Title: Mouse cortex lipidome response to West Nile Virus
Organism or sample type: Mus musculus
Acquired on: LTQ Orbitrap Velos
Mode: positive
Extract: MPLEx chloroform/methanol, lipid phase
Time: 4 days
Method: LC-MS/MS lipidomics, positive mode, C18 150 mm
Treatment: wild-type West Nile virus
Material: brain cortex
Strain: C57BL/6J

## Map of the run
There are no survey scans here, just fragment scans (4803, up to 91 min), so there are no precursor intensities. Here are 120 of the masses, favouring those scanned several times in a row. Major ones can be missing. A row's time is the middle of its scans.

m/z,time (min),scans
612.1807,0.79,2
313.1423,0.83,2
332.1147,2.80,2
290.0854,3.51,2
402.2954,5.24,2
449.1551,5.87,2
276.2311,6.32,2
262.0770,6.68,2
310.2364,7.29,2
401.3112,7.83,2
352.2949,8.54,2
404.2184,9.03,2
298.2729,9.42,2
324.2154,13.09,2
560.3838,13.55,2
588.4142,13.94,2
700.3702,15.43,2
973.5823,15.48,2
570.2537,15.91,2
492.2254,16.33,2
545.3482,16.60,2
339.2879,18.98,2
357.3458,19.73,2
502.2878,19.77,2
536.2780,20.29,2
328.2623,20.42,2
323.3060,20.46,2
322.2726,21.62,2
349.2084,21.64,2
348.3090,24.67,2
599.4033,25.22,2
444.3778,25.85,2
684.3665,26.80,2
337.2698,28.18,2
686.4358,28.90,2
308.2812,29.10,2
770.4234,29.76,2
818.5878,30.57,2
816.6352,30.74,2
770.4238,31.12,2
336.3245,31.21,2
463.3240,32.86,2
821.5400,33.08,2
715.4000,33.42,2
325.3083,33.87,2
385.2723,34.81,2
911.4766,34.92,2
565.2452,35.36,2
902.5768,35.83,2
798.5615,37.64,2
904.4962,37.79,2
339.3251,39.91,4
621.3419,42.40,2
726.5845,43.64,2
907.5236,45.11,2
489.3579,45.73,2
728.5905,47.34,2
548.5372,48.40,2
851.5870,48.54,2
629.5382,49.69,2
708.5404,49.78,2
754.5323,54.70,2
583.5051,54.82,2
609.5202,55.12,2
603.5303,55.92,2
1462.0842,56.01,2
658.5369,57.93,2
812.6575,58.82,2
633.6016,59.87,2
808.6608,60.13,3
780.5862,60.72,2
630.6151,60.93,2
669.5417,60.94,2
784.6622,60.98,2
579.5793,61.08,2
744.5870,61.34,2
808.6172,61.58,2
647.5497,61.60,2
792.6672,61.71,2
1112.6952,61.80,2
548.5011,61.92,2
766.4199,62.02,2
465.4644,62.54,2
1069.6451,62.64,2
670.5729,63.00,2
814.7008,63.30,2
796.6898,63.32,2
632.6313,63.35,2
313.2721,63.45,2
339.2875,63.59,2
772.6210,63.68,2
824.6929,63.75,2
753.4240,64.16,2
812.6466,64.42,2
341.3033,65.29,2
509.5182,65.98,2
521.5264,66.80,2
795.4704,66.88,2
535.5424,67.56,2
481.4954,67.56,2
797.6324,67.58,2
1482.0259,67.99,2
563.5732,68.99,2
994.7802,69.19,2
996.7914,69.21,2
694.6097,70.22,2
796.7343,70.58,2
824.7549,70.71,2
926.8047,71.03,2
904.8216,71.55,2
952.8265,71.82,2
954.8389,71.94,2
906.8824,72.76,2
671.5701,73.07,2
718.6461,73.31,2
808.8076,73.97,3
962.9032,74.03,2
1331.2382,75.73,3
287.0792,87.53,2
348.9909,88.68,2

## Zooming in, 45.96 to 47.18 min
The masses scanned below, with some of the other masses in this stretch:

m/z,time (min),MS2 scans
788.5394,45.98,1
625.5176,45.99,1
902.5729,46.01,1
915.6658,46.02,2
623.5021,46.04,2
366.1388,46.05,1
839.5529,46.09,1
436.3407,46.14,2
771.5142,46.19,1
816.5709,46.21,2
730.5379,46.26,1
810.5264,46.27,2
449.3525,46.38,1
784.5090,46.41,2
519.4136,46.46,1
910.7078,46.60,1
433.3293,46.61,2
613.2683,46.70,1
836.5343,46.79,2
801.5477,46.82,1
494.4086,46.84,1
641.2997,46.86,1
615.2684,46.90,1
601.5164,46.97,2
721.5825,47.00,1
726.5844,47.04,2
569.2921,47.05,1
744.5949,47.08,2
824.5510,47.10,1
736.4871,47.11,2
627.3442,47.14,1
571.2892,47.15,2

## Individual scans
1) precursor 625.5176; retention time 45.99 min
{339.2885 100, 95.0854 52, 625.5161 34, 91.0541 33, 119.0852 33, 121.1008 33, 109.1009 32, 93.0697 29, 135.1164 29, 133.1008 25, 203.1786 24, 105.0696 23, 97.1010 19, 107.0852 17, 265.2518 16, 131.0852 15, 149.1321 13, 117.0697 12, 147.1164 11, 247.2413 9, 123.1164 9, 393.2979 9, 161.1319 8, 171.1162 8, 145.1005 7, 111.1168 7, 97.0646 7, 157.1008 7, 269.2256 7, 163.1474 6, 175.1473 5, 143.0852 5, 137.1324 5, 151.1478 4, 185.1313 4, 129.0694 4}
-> Ion C41H69O4+, likely [M+H-H2O]+ of C41H70O5; structure open. Confidence 0.98. Likely class: Glycerolipids.

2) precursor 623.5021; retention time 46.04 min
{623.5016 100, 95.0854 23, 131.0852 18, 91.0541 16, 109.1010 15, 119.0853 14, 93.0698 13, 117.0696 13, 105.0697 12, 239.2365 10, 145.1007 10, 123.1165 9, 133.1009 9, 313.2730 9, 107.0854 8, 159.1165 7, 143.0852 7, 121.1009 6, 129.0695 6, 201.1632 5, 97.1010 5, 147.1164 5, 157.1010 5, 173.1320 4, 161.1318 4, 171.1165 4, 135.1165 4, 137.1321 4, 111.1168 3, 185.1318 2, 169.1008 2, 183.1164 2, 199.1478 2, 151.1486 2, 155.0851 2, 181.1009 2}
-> Ion C41H67O4+, likely [M+H-H2O]+ of C41H68O5; structure open. Confidence 0.96. Likely class: Glycerolipids.

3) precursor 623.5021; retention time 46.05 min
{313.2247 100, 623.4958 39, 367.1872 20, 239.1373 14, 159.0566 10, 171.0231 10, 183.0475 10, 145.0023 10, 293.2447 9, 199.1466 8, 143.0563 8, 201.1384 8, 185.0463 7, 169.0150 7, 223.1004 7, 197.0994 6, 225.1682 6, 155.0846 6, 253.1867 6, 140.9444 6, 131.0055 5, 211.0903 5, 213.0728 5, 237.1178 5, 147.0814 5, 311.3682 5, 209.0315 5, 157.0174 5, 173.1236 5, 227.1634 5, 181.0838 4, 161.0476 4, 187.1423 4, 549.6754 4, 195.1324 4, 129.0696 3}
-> Ion formula C41H67O4+; adduct and structure open. This scan alone may not settle the call. Some main peaks are unassigned, so the spectrum may be mixed.

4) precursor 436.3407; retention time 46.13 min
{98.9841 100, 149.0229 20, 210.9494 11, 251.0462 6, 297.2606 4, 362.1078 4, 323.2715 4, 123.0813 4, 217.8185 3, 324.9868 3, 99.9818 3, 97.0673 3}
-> Tentative composition C26H46NO4+. Some main peaks are unassigned, so the spectrum may be mixed.

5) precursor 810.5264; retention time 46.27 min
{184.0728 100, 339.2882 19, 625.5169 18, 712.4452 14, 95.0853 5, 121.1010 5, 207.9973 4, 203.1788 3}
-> Ion C44H77NO10P+, likely [M+H]+ of C44H76NO10P; structure open. Confidence 0.93. Likely class: Glycerophospholipids.

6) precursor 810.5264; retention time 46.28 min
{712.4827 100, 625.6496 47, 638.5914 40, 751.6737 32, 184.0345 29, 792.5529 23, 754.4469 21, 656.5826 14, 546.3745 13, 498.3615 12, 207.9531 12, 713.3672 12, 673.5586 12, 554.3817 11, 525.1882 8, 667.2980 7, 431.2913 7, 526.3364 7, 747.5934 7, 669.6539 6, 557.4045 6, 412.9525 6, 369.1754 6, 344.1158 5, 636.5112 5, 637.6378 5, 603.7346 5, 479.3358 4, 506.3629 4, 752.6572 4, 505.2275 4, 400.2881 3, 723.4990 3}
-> Ion formula C44H77NO10P+; adduct and structure open. This scan alone may not settle the call.

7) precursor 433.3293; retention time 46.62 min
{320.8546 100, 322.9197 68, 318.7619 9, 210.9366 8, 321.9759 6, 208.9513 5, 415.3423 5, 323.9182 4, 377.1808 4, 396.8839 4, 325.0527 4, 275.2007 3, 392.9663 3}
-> Tentative composition C27H45O4+. Some main peaks are unassigned, so the spectrum may be mixed.

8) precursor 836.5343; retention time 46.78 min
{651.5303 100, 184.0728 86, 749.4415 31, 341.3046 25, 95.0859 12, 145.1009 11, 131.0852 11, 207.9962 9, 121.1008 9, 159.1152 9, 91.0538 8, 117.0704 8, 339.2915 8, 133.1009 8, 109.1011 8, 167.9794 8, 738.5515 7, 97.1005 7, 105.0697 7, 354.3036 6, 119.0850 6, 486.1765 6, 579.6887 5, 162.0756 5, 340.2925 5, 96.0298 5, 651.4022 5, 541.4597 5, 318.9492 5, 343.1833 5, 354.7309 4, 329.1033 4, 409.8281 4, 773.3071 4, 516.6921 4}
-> By mass alone: 145.1009 C11H13+, 131.0852 C10H11+, 121.1008 C9H13+, 95.0859 C7H11+, 91.0538 C7H7+.

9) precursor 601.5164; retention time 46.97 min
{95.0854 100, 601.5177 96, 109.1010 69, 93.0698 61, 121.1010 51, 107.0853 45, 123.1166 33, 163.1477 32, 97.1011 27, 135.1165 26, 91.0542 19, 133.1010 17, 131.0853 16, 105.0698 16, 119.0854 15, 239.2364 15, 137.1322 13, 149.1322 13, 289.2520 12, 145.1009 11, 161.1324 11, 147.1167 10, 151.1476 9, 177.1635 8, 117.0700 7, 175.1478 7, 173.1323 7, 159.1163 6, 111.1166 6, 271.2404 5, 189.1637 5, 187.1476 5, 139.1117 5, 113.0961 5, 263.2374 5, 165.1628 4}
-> Ion C39H69O4+, likely [M+H-H2O]+ of C39H70O5; structure open. Confidence 0.96. Likely class: Glycerolipids.

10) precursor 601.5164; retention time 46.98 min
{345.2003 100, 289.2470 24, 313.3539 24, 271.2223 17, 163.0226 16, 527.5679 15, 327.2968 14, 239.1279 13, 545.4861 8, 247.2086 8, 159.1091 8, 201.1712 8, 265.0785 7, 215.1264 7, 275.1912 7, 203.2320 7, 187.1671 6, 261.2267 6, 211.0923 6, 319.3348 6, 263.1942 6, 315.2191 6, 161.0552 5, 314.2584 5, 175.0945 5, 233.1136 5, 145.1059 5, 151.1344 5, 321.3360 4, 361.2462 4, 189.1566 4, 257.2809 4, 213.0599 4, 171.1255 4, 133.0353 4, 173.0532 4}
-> Tentative composition C39H69O4+. Some main peaks are unassigned, so the spectrum may be mixed.

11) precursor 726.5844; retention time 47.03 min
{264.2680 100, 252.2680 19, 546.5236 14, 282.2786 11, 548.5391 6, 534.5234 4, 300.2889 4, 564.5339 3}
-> [M+H]+ of HexCer 18:1;O2/18:1, C42H79NO8 (rule-based lipid annotation).

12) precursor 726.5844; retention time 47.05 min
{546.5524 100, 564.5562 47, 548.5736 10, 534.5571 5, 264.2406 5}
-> Ion formula C42H80NO8+; adduct and structure open. This scan alone may not settle the call. Some main peaks are unassigned, so the spectrum may be mixed.

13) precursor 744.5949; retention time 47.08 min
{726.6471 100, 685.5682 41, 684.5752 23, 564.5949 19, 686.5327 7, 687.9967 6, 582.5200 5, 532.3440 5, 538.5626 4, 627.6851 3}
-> Losses from the precursor: C2H4O2 to 684.5752. Tentative composition C42H82NO9+. This scan alone may not settle the call. Some main peaks are unassigned, so the spectrum may be mixed.

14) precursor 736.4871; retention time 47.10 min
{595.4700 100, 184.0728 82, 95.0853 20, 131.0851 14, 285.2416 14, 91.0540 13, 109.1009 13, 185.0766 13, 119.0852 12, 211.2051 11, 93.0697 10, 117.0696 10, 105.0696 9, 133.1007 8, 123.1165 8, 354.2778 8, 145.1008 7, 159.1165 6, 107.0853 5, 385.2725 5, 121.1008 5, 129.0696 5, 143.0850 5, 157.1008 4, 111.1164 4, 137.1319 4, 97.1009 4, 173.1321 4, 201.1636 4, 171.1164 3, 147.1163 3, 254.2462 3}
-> Ion formula C41H71NO8P+; adduct and structure open. Confidence 1.00. Likely class: Glycerophospholipids.

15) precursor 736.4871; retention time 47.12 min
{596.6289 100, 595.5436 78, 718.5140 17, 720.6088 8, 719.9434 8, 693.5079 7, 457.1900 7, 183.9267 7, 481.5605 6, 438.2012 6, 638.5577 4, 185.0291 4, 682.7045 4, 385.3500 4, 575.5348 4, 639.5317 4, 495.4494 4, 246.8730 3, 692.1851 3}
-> Ion formula C41H71NO8P+; adduct and structure open. This scan alone may not settle the call. Some main peaks are unassigned, so the spectrum may be mixed.

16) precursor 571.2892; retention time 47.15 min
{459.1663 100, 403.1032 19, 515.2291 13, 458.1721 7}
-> Losses from the precursor: C4H8 to 515.2291. Assigned product ions: 515.2291 C23H42NaO7P2+, 459.1663 C19H34NaO7P2+, 403.1032 C15H26NaO7P2+. [M+Na]+ of C27H50O7P2; best candidate, uncertain: Belfosdil, CCCCOP(=O)(CC(CCOc1ccccc1)CP(=O)(OCCCC)OCCCC)OCCCC. Confidence 0.57. Likely class: Organic phosphonic acids and derivatives.
Ranked candidates for C27H50O7P2 [M+Na]+: Belfosdil, CCCCOP(=O)(CC(CCOc1ccccc1)CP(=O)(OCCCC)OCCCC)OCCCC 0.57 | something else 0.43

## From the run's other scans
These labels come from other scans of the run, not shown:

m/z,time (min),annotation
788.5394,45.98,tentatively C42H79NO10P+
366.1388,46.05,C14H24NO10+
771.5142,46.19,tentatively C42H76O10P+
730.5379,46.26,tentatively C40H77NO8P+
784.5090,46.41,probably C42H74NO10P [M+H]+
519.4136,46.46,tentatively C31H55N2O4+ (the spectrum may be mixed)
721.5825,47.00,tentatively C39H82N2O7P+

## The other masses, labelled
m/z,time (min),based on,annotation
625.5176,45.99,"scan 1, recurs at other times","probably C41H70O5 [M+H-H2O]+ (perhaps background, or a peak's tail)"
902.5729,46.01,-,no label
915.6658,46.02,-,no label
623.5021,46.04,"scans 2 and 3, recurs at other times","probably C41H68O5 [M+H-H2O]+ (perhaps background, or a peak's tail)"
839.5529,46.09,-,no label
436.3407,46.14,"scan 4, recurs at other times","tentatively C26H46NO4+ (the spectrum may be mixed) (perhaps background, or a peak's tail)"
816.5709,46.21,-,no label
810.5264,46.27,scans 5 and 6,probably C44H76NO10P [M+H]+
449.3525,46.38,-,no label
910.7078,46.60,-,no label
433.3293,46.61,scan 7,tentatively C27H45O4+ (the spectrum may be mixed)
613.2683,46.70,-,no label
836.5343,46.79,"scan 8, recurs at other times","no label (perhaps background, or a peak's tail)"
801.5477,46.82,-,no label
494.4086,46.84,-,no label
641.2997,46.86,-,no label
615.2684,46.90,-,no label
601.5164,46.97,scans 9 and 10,probably C39H70O5 [M+H-H2O]+
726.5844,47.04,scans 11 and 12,"HexCer 18:1;O2/18:1, C42H79NO8 [M+H]+"
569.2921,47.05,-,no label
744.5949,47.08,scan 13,tentatively C42H82NO9+ (the spectrum may be mixed)
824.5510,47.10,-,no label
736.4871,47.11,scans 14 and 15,C41H71NO8P+
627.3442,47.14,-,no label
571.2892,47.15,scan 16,"tentatively Belfosdil, C27H50O7P2 [M+Na]+"